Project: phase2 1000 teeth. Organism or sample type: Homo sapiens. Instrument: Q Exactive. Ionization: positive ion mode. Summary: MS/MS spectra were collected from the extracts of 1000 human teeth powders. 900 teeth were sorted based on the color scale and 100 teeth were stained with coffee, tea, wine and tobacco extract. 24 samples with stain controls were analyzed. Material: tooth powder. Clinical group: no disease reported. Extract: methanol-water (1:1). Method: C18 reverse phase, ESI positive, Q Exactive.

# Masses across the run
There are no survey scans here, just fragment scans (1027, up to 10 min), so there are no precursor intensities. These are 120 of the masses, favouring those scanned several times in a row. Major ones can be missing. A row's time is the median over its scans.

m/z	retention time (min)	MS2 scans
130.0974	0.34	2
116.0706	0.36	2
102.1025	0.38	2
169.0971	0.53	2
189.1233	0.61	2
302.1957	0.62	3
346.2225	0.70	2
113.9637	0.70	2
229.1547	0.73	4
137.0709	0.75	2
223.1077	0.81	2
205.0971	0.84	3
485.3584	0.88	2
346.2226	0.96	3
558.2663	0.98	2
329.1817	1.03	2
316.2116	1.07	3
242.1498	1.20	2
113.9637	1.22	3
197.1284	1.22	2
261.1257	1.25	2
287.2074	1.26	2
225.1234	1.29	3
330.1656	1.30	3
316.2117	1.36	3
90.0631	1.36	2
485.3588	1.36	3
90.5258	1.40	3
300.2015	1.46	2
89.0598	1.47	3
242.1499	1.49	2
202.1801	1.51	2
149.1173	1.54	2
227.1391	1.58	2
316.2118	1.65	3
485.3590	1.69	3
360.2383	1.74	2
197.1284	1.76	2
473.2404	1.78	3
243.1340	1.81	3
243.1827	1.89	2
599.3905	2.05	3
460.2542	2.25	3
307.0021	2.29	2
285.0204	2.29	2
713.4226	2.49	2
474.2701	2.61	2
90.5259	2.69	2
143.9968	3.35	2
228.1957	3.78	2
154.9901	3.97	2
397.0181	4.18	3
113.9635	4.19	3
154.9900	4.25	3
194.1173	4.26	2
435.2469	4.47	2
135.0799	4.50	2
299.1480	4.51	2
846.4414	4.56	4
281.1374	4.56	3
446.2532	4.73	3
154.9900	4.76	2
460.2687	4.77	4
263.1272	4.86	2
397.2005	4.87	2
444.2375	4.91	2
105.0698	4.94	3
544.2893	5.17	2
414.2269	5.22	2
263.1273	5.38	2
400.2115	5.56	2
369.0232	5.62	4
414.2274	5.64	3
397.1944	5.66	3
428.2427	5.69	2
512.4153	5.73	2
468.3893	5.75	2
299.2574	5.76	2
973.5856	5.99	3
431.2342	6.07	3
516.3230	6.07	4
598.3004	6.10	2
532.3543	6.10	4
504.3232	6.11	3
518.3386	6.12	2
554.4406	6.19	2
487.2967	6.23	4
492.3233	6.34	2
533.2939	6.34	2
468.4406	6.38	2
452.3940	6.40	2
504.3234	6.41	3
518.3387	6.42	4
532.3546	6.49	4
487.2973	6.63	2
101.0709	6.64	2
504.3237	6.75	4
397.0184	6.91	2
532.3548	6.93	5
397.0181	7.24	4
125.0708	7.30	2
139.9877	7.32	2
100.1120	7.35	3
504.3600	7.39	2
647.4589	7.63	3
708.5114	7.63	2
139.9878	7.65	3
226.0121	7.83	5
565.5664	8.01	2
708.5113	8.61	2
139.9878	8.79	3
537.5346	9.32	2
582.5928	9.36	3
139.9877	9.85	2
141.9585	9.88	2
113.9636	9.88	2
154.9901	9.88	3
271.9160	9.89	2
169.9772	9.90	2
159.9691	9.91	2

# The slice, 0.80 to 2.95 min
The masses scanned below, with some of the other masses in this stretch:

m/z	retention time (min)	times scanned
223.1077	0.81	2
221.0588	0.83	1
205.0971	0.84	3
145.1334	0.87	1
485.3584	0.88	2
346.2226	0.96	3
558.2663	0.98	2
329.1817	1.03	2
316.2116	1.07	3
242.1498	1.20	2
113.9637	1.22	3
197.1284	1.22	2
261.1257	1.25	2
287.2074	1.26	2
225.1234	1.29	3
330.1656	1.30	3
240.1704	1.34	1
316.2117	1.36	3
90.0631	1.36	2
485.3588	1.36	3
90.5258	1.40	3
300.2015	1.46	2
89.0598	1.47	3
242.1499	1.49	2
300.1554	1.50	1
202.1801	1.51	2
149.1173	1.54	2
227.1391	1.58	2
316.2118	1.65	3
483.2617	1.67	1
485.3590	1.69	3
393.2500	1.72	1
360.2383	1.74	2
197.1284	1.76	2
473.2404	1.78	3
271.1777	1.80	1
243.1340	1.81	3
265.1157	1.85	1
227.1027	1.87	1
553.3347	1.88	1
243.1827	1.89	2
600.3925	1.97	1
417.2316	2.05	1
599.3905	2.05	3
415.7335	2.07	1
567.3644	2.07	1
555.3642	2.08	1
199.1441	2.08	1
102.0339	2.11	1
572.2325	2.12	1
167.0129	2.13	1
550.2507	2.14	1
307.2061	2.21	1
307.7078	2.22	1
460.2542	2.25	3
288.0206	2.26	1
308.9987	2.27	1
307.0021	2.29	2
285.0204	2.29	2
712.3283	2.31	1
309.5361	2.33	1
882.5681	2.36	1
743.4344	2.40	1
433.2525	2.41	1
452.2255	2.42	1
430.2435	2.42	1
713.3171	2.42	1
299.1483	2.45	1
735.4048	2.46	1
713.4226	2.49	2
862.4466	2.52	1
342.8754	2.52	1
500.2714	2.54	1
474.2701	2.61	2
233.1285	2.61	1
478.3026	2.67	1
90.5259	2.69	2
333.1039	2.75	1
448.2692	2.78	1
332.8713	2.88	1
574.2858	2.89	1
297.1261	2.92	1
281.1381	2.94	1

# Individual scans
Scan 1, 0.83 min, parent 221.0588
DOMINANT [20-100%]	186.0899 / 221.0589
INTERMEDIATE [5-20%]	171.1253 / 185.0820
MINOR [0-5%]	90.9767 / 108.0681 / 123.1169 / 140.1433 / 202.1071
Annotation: Ion C10H10ClN4+, likely [M+H]+ of C10H9ClN4; structure open.
Chance of each structure for C10H9ClN4 [M+H]+:
  4-N-(6-chloropyridazin-3-yl)benzene-1,4-diamine, Nc1ccc(Nc2ccc(Cl)nn2)cc1: 22%
  Nc1ccc(Nc2nccc(Cl)n2)cc1 (in silico): 3%
  none of these: 75%
Peak assignments:
  m/z 221.0589 C10H10ClN4+ (precursor)
  m/z 186.0899 C10H10N4+•
  m/z 185.0820 C10H9N4+ loss of HCl

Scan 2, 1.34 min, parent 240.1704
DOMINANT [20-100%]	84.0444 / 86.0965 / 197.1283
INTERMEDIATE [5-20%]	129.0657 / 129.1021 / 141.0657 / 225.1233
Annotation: Best ion formula, uncertain: C12H22N3O2+.
Peak assignments:
  m/z 197.1283 C10H17N2O2+ loss of C2H5N
  m/z 141.0657 C6H9N2O2+ loss of C6H13N
  m/z 129.1021 C6H13N2O+
  m/z 129.0657 C5H9N2O2+
  m/z 86.0965 C5H12N+
  m/z 84.0444 C4H6NO+

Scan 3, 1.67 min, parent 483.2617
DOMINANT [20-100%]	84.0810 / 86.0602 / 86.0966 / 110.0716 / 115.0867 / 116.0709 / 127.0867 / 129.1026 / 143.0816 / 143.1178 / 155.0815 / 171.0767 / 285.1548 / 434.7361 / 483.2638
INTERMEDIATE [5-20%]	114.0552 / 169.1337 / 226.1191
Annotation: Fragments with one fitting formula: 171.0767 C7H11N2O3+, 169.1337 C9H17N2O+, 155.0815 C7H11N2O2+, 143.1178 C7H15N2O+, 143.0816 C6H11N2O2+, 129.1026 C6H13N2O+, 127.0867 C6H11N2O+, 116.0709 C5H10NO2+, 115.0867 C5H11N2O+, 114.0552 C5H8NO2+, 86.0966 C5H12N+, 86.0602 C4H8NO+, 84.0810 C5H10N+. No formula scored well. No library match.

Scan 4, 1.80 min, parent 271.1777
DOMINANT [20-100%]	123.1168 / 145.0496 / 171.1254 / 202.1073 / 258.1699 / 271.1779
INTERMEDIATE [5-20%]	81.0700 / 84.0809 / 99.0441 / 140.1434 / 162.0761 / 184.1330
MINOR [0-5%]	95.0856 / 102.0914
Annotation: Fragments with one fitting formula: 140.1434 C9H18N+, 123.1168 C9H15+, 84.0809 C5H10N+, 81.0700 C6H9+. No formula scored well. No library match.

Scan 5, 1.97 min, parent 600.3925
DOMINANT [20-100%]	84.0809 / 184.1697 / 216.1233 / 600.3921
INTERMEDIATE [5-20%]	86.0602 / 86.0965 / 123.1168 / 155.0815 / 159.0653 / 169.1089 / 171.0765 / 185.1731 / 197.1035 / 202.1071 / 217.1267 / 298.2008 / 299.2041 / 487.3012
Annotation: Fragments with one fitting formula: 171.0765 C7H11N2O3+, 155.0815 C7H11N2O2+, 123.1168 C9H15+, 86.0965 C5H12N+, 86.0602 C4H8NO+, 84.0809 C5H10N+. No formula scored well. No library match.

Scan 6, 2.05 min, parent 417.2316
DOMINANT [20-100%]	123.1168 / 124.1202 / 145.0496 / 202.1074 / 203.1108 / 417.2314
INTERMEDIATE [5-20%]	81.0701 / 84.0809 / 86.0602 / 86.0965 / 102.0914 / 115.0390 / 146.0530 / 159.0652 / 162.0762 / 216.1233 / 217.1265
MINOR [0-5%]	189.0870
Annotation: Best ion formula, uncertain: C20H34NO8+. The selected precursor is its M+1 isotope peak.

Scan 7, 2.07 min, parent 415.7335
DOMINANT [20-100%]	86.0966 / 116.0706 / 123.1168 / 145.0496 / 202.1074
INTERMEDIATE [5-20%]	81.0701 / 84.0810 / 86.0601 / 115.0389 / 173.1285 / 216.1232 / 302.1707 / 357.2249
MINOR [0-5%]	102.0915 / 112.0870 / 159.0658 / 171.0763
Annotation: Fragments with one fitting formula: 173.1285 C8H17N2O2+, 123.1168 C9H15+, 116.0706 C5H10NO2+, 115.0389 C5H7O3+, 86.0966 C5H12N+, 86.0601 C4H8NO+, 84.0810 C5H10N+, 81.0701 C6H9+. No formula scored well. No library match.

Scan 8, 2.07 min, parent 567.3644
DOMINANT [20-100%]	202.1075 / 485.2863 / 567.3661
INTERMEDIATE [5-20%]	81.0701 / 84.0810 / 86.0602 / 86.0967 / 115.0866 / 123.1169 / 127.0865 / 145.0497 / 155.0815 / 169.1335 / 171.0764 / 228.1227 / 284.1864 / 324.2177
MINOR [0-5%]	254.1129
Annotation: Best ion formula, uncertain: C30H51N2O8+.
Peak assignments:
  m/z 567.3661 C30H51N2O8+ (precursor)
  m/z 485.2863 C24H41N2O8+ loss of C6H10
  m/z 324.2177 C18H30NO4+
  m/z 284.1864 C15H26NO4+
  m/z 228.1227 C11H18NO4+
  m/z 202.1075 C9H16NO4+
  m/z 171.0764 C7H11N2O3+
  m/z 169.1335 C9H17N2O+
  m/z 155.0815 C7H11N2O2+
  m/z 145.0497 C6H9O4+
  m/z 127.0865 C6H11N2O+
  m/z 123.1169 C9H15+
  m/z 115.0866 C5H11N2O+
  m/z 86.0967 C5H12N+
  m/z 86.0602 C4H8NO+
  m/z 84.0810 C5H10N+
  m/z 81.0701 C6H9+

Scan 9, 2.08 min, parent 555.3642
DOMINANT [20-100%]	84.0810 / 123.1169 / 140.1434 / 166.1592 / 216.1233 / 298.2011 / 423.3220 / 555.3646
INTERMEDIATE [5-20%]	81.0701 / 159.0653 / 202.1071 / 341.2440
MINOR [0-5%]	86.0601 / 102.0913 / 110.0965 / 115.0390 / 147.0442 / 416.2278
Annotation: Best ion formula, uncertain: C29H51N2O8+.
Peak assignments:
  m/z 555.3646 C29H51N2O8+ (precursor)
  m/z 423.3220 C24H43N2O4+
  m/z 416.2278 C20H34NO8+
  m/z 341.2440 C18H33N2O4+
  m/z 298.2011 C16H28NO4+
  m/z 216.1233 C10H18NO4+
  m/z 202.1071 C9H16NO4+
  m/z 166.1592 C11H20N+
  m/z 159.0653 C7H11O4+
  m/z 147.0442 C9H7O2+
  m/z 140.1434 C9H18N+
  m/z 123.1169 C9H15+
  m/z 115.0390 C5H7O3+
  m/z 110.0965 C7H12N+
  m/z 102.0913 C5H12NO+
  m/z 86.0601 C4H8NO+
  m/z 84.0810 C5H10N+
  m/z 81.0701 C6H9+

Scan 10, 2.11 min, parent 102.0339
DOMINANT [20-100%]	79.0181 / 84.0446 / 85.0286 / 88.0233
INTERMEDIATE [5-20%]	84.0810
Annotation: No formula scored well. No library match.

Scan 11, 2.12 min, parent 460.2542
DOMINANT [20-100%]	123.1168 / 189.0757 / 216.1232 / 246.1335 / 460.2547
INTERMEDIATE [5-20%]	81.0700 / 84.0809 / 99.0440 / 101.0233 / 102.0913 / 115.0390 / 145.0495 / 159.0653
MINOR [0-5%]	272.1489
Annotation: Ion C22H38NO9+, likely [M+H]+ of C22H37NO9; structure open.
Chance of each structure for C22H37NO9 [M+H]+:
  COC(=O)CCC(=O)OC1CC(C)(C)N(CCOC(=O)CCC(=O)OCCO)C(C)(C)C1 (in silico): 20%
  none of these: 80%
Peak assignments:
  m/z 460.2547 C22H38NO9+ (precursor)
  m/z 272.1489 C13H22NO5+
  m/z 246.1335 C11H20NO5+
  m/z 216.1232 C10H18NO4+
  m/z 189.0757 C8H13O5+
  m/z 159.0653 C7H11O4+
  m/z 145.0495 C6H9O4+
  m/z 123.1168 C9H15+
  m/z 115.0390 C5H7O3+
  m/z 102.0913 C5H12NO+
  m/z 101.0233 C4H5O3+
  m/z 99.0440 C5H7O2+
  m/z 84.0809 C5H10N+
  m/z 81.0700 C6H9+

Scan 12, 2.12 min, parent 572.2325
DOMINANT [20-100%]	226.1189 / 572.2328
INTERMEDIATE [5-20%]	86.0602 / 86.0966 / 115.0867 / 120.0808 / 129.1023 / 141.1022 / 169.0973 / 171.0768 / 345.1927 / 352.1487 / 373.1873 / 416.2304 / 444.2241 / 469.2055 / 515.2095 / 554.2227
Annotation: Ion C25H35N5NaO9+, likely [M+Na]+ of C25H35N5O9; structure open. A better scan would help confirm this.
Peak assignments:
  m/z 572.2328 C25H35N5NaO9+ (precursor)
  m/z 554.2227 C25H33N5NaO8+ loss of H2O
  m/z 515.2095 C23H32N4NaO8+ loss of C2H3NO
  m/z 469.2055 C22H30N4NaO6+
  m/z 226.1189 C10H16N3O3+
  m/z 171.0768 C7H11N2O3+
  m/z 169.0973 C8H13N2O2+
  m/z 141.1022 C7H13N2O+
  m/z 129.1023 C6H13N2O+
  m/z 120.0808 C8H10N+
  m/z 115.0867 C5H11N2O+
  m/z 86.0966 C5H12N+
  m/z 86.0602 C4H8NO+

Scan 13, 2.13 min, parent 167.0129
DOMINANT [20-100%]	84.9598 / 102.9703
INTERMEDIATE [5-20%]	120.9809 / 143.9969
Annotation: Likely inorganic or metal-containing ion.

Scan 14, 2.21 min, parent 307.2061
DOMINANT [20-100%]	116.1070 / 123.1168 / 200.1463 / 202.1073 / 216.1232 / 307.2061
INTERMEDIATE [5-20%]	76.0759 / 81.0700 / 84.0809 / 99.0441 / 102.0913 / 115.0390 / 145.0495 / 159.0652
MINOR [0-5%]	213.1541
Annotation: Fragments with one fitting formula: 123.1168 C9H15+, 116.1070 C6H14NO+, 102.0913 C5H12NO+, 99.0441 C5H7O2+, 84.0809 C5H10N+, 81.0700 C6H9+, 76.0759 C3H10NO+. No formula scored well. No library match.

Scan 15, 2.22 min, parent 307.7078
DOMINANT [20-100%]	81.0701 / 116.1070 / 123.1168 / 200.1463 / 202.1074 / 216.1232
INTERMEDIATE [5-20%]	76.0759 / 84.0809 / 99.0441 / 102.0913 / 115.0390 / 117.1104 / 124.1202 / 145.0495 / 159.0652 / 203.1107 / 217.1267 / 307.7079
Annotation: Fragments with one fitting formula: 102.0913 C5H12NO+, 99.0441 C5H7O2+, 84.0809 C5H10N+, 81.0701 C6H9+, 76.0759 C3H10NO+. No formula scored well. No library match.

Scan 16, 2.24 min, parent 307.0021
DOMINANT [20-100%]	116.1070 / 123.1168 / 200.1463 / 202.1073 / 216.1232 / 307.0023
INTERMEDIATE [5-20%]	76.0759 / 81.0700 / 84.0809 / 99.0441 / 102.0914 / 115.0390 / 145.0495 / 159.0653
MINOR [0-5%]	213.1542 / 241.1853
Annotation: Composition C10H9ClN4NaO2S+; not identified further. Another ion of the same compound would help confirm this. Some main peaks are unassigned, so the spectrum may be mixed.

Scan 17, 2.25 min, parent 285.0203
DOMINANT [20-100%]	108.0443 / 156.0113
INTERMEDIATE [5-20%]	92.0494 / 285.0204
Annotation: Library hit: Sulfachloropyridazine; C10H9ClN4O2S; [M+H]+; Nc1ccc(S(=O)(=O)Nc2ccc(Cl)nn2)cc1. Compound class: Benzenoids > Benzene and substituted derivatives.
Peak assignments:
  m/z 285.0204 C10H10ClN4O2S+ (precursor)
  m/z 156.0113 C6H6NO2S+
  m/z 108.0443 C6H6NO+
  m/z 92.0494 C6H6N+

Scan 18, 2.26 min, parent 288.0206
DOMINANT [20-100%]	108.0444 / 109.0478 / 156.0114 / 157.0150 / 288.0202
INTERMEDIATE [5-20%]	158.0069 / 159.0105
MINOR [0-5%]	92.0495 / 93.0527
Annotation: Likely Cc1onc(NS(=O)(=O)c2ccc(N)cc2)c1Cl (C10H10ClN3O3S, [M+H]+).
Chance of each structure for C10H10ClN3O3S [M+H]+:
  Cc1onc(NS(=O)(=O)c2ccc(N)cc2)c1Cl: 73%
  none of these: 27%
Peak assignments:
  m/z 288.0202 C10H11ClN3O3S+ (precursor)
  m/z 159.0105 C6H7O3S+
  m/z 156.0114 C6H6NO2S+
  m/z 108.0444 C6H6NO+
  m/z 92.0495 C6H6N+

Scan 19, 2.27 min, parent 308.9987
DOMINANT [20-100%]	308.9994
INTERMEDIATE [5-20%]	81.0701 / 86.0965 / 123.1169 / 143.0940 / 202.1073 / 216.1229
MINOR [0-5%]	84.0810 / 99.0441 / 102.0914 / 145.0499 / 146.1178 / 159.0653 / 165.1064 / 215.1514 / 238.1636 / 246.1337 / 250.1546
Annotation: Fragments with one fitting formula: 102.0914 C5H12NO+, 99.0441 C5H7O2+, 86.0965 C5H12N+, 84.0810 C5H10N+, 81.0701 C6H9+. No formula scored well. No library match.

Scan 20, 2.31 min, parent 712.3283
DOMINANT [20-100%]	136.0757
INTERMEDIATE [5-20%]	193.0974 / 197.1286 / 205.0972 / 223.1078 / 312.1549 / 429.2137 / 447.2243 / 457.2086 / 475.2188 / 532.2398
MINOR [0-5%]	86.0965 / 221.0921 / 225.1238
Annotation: Ion C34H46N7O10+, likely [M+H]+ of C34H45N7O10; structure open.
Chance of each structure for C34H45N7O10 [M+H]+:
  CC(C)CC(NC(=O)C1CCC(=O)N1)C(=O)NC(CO)C(=O)NC(Cc1ccc(O)cc1)C(=O)NCC(=O)NC(Cc1ccc(O)cc1)C(N)=O (in silico): 11%
  CCC(C)C(NC(=O)C1CCC(=O)N1)C(=O)NC(CO)C(=O)NC(Cc1ccc(O)cc1)C(=O)NCC(=O)NC(Cc1ccc(O)cc1)C(N)=O (in silico): 3%
  none of these: 86%
Peak assignments:
  m/z 532.2398 C25H34N5O8+
  m/z 475.2188 C23H31N4O7+
  m/z 312.1549 C14H22N3O5+
  m/z 225.1238 C11H17N2O3+
  m/z 223.1078 C11H15N2O3+
  m/z 221.0921 C11H13N2O3+
  m/z 205.0972 C11H13N2O2+
  m/z 197.1286 C10H17N2O2+
  m/z 193.0974 C10H13N2O2+
  m/z 136.0757 C8H10NO+
  m/z 86.0965 C5H12N+

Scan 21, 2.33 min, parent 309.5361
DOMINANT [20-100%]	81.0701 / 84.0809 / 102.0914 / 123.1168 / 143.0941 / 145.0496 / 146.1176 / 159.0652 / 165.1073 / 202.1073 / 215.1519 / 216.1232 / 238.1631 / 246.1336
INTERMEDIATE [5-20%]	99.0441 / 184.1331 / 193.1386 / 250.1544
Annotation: Fragments with one fitting formula: 102.0914 C5H12NO+, 99.0441 C5H7O2+, 84.0809 C5H10N+, 81.0701 C6H9+. No formula scored well. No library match.

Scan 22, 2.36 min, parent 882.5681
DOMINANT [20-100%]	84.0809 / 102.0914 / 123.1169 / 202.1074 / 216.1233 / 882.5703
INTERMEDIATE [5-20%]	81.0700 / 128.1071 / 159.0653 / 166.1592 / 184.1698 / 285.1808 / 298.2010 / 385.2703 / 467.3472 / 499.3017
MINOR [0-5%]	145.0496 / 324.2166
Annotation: Fragments with one fitting formula: 166.1592 C11H20N+, 128.1071 C7H14NO+, 123.1169 C9H15+, 102.0914 C5H12NO+, 84.0809 C5H10N+, 81.0700 C6H9+. No formula scored well. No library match.

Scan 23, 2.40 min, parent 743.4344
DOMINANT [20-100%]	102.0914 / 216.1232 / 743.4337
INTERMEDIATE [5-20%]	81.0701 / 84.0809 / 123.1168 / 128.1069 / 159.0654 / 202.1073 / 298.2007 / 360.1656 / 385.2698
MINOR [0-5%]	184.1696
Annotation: Fragments with one fitting formula: 128.1069 C7H14NO+, 123.1168 C9H15+, 102.0914 C5H12NO+, 84.0809 C5H10N+, 81.0701 C6H9+. No formula scored well. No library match.

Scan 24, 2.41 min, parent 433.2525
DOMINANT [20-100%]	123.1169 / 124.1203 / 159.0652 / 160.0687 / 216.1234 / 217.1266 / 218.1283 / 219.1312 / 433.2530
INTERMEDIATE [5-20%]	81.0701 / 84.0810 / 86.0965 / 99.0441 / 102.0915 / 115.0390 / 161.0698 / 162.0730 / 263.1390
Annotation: Fragments with one fitting formula: 123.1169 C9H15+, 115.0390 C5H7O3+, 102.0915 C5H12NO+, 99.0441 C5H7O2+, 86.0965 C5H12N+, 84.0810 C5H10N+, 81.0701 C6H9+. No formula scored well. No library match.

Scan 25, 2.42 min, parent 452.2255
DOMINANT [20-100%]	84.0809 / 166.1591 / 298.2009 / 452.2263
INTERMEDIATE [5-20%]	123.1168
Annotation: [M+Na]+ of C21H35NO8; best candidate, uncertain: COC(=O)CCC(=O)OCCN1C(C)(C)CC(OC(=O)CCC(=O)OC)CC1(C)C.
Chance of each structure for C21H35NO8 [M+Na]+:
  COC(=O)CCC(=O)OCCN1C(C)(C)CC(OC(=O)CCC(=O)OC)CC1(C)C: 52%
  none of these: 48%
Peak assignments:
  m/z 452.2263 C21H35NNaO8+ (precursor)
  m/z 298.2009 C16H28NO4+
  m/z 166.1591 C11H20N+
  m/z 123.1168 C9H15+
  m/z 84.0809 C5H10N+

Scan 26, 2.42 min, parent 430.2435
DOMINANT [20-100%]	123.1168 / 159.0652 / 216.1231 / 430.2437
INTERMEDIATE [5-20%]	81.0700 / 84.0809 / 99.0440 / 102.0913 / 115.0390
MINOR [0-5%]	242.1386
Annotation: Appears at about the same time as scan 25, and the two masses fit one molecule, C21H35NO8, as [M+Na]+ there and [M+H]+ here. Likely COC(=O)CCC(=O)OCCN1C(C)(C)CC(OC(=O)CCC(=O)OC)CC1(C)C (C21H35NO8, [M+H]+). Class: Carboxylic acids and derivatives.
Chance of each structure for C21H35NO8 [M+H]+:
  COC(=O)CCC(=O)OCCN1C(C)(C)CC(OC(=O)CCC(=O)OC)CC1(C)C: 78%
  none of these: 22%
Peak assignments:
  m/z 430.2437 C21H36NO8+ (precursor)
  m/z 242.1386 C12H20NO4+
  m/z 216.1231 C10H18NO4+
  m/z 159.0652 C7H11O4+
  m/z 123.1168 C9H15+
  m/z 115.0390 C5H7O3+
  m/z 102.0913 C5H12NO+
  m/z 99.0440 C5H7O2+
  m/z 84.0809 C5H10N+ tetrahydropyridinium (piperidine type)
  m/z 81.0700 C6H9+

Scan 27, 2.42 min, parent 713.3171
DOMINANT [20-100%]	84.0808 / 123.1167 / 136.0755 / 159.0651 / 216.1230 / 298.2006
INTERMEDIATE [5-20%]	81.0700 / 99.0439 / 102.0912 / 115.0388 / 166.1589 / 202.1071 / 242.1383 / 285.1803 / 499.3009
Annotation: Ion C34H45N6O11+, likely [M+H]+ of C34H44N6O11; structure open. A better scan would help confirm this.
Chance of each structure for C34H44N6O11 [M+H]+:
  CC(C)CC(NC(=O)C1CCC(=O)N1)C(=O)NC(CO)C(=O)NC(Cc1ccc(O)cc1)C(=O)NCC(=O)NC(Cc1ccc(O)cc1)C(=O)O (in silico): 12%
  none of these: 88%
Peak assignments:
  m/z 298.2006 C16H28NO4+
  m/z 285.1803 C14H25N2O4+
  m/z 242.1383 C12H20NO4+
  m/z 216.1230 C10H18NO4+
  m/z 202.1071 C9H16NO4+
  m/z 166.1589 C11H20N+
  m/z 159.0651 C7H11O4+
  m/z 136.0755 C8H10NO+
  m/z 123.1167 C9H15+
  m/z 115.0388 C5H7O3+
  m/z 102.0912 C5H12NO+
  m/z 99.0439 C5H7O2+
  m/z 84.0808 C5H10N+
  m/z 81.0700 C6H9+

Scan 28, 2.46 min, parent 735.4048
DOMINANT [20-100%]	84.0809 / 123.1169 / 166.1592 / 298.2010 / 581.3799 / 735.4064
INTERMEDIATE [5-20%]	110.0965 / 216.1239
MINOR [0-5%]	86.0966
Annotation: Fragments with one fitting formula: 166.1592 C11H20N+, 123.1169 C9H15+, 110.0965 C7H12N+, 84.0809 C5H10N+. Tentative formulas, best first: C38H59N2O12+ 0.18. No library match.

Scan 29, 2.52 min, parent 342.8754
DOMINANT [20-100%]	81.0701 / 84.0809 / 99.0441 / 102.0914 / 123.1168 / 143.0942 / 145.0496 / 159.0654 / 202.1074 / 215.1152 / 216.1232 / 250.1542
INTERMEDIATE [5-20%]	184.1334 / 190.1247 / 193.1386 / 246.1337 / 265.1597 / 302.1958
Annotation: Fragments with one fitting formula: 123.1168 C9H15+, 102.0914 C5H12NO+, 99.0441 C5H7O2+, 84.0809 C5H10N+, 81.0701 C6H9+. No formula scored well. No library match.

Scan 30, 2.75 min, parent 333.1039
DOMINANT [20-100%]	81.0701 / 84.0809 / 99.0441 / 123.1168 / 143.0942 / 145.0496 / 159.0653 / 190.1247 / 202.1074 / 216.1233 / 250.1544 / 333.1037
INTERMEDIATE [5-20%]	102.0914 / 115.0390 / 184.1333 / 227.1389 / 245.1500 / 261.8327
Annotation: Fragments with one fitting formula: 123.1168 C9H15+, 115.0390 C5H7O3+, 102.0914 C5H12NO+, 99.0441 C5H7O2+, 84.0809 C5H10N+, 81.0701 C6H9+. No formula scored well. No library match.

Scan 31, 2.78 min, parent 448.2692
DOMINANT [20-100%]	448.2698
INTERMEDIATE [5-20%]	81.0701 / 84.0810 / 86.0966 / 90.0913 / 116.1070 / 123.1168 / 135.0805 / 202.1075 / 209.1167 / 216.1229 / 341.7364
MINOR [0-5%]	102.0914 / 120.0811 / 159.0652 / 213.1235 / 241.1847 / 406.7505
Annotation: Best ion formula, uncertain: C25H38NO6+. A better scan would help confirm this.
Chance of each structure for C25H38NO6 [M]+:
  CC(C)(c1ccc(OCC(O)CO)cc1)c1ccc(OCC(O)C[N+](C)(C)CCO)cc1 (in silico): 12%
  none of these: 88%
Peak assignments:
  m/z 448.2698 C25H38NO6+ (precursor)
  m/z 216.1229 C10H18NO4+
  m/z 209.1167 C12H17O3+
  m/z 202.1075 C9H16NO4+
  m/z 159.0652 C7H11O4+
  m/z 135.0805 C9H11O+
  m/z 123.1168 C9H15+
  m/z 120.0811 C8H10N+
  m/z 116.1070 C6H14NO+
  m/z 102.0914 C5H12NO+
  m/z 90.0913 C4H12NO+
  m/z 86.0966 C5H12N+
  m/z 84.0810 C5H10N+
  m/z 81.0701 C6H9+

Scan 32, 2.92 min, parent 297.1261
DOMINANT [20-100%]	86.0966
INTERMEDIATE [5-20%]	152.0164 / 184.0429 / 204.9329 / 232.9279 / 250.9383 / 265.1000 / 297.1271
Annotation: Best ion formula, uncertain: C14H21N2O3S+. This spectrum alone may not be enough to confirm it.
Peak assignments:
  m/z 297.1271 C14H21N2O3S+ (precursor)
  m/z 265.1000 C13H17N2O2S+ loss of CH4O
  m/z 184.0429 C8H10NO2S+
  m/z 152.0164 C7H6NOS+
  m/z 86.0966 C5H12N+

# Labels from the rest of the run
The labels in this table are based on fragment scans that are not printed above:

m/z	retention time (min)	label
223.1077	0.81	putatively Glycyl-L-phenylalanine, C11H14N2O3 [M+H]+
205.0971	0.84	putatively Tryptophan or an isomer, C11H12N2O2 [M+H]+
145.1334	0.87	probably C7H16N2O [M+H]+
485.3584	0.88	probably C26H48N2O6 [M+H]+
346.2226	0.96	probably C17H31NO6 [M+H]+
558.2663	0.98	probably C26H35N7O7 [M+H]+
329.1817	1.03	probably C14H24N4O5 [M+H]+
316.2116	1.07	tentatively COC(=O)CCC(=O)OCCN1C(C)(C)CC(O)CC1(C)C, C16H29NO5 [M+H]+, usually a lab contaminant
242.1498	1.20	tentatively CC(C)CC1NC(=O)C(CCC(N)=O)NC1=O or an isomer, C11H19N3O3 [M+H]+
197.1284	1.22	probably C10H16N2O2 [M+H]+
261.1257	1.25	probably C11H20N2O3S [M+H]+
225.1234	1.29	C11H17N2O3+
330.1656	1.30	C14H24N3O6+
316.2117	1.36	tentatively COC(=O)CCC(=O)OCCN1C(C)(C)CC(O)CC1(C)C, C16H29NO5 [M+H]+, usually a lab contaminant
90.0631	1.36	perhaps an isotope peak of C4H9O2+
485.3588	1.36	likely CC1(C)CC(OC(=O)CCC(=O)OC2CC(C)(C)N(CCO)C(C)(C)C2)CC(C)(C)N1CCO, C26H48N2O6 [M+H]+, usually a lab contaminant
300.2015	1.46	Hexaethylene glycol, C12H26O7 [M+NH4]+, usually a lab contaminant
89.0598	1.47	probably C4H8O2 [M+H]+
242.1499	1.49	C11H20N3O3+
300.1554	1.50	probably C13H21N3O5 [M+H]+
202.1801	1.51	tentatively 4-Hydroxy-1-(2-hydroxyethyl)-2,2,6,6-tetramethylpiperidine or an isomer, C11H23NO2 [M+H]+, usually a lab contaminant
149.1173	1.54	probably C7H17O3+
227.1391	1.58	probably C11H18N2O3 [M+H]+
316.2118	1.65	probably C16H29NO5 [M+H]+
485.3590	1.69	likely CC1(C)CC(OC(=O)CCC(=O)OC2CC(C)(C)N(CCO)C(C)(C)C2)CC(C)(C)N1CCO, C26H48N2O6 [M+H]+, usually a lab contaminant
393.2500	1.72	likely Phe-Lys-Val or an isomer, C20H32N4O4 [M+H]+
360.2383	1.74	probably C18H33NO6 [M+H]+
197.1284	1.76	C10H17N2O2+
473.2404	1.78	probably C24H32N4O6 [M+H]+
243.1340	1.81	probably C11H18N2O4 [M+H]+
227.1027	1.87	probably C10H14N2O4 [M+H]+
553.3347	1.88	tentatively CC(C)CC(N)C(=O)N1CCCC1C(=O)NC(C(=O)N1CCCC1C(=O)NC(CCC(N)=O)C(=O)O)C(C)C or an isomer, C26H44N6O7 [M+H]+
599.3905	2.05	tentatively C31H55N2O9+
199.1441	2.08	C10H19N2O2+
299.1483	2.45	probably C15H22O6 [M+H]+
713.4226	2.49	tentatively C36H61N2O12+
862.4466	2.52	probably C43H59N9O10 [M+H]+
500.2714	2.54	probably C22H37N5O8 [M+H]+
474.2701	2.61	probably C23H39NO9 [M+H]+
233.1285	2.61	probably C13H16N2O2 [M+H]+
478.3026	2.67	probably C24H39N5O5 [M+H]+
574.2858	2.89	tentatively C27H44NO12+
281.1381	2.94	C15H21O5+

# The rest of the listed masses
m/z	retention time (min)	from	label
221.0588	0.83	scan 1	probably C10H9ClN4 [M+H]+
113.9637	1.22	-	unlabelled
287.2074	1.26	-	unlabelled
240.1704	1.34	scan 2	tentatively C12H22N3O2+
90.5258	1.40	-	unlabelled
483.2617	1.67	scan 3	unlabelled
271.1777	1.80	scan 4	unlabelled
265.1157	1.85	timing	probably [M+Na]+ of the molecule that gives 243.1340 (C11H18N2O4)
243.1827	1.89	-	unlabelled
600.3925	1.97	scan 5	unlabelled
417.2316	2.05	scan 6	perhaps an isotope peak of C20H34NO8+
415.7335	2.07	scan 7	unlabelled
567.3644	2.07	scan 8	tentatively C30H51N2O8+
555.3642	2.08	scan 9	tentatively C29H51N2O8+
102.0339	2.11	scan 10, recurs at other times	unlabelled (perhaps background, or a peak's tail)
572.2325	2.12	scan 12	probably C25H35N5O9 [M+Na]+
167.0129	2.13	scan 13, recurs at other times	probably an inorganic or metal-containing ion (perhaps background, or a peak's tail)
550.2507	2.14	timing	probably [M+H]+ of the molecule that gives 572.2325 (C25H35N5O9)
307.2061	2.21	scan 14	unlabelled
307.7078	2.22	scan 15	unlabelled
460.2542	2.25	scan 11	probably C22H37NO9 [M+H]+
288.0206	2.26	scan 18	likely Cc1onc(NS(=O)(=O)c2ccc(N)cc2)c1Cl, C10H10ClN3O3S [M+H]+, often an added standard
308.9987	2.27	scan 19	unlabelled
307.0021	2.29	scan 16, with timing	probably [M+Na]+ of the molecule that gives 285.0204 (putatively Sulfachloropyridazine), often an added standard
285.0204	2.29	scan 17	putatively Sulfachloropyridazine, C10H9ClN4O2S [M+H]+, often an added standard
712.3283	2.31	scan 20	probably C34H45N7O10 [M+H]+
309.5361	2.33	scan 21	unlabelled
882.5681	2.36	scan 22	unlabelled
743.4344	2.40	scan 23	unlabelled
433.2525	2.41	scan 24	unlabelled
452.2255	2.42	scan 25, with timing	probably [M+Na]+ of the molecule that gives 430.2435 (C21H35NO8), usually a lab contaminant
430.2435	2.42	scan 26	likely COC(=O)CCC(=O)OCCN1C(C)(C)CC(OC(=O)CCC(=O)OC)CC1(C)C, C21H35NO8 [M+H]+, usually a lab contaminant
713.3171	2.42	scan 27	probably C34H44N6O11 [M+H]+
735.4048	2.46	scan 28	unlabelled
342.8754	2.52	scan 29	unlabelled
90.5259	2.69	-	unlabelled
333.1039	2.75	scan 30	unlabelled
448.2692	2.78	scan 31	tentatively C25H38NO6+
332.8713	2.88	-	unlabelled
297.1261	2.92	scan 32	tentatively C14H21N2O3S+

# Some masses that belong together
- At 1.81 min, 2 masses probably come from one molecule, C11H18N2O4: 243.1340 [M+H]+ and 265.1157 [M+Na]+.
- At 2.12 min, 2 masses probably come from one molecule, C25H35N5O9: 572.2325 [M+Na]+ and 550.2507 [M+H]+.
- At 2.29 min, 2 masses probably come from one molecule, putatively Sulfachloropyridazine (C10H9ClN4O2S), often an added standard: 285.0204 [M+H]+ and 307.0021 [M+Na]+.
- At 2.42 min, 2 masses probably come from one molecule, likely COC(=O)CCC(=O)OCCN1C(C)(C)CC(OC(=O)CCC(=O)OC)CC1(C)C (C21H35NO8), usually a lab contaminant: 430.2435 [M+H]+ and 452.2255 [M+Na]+.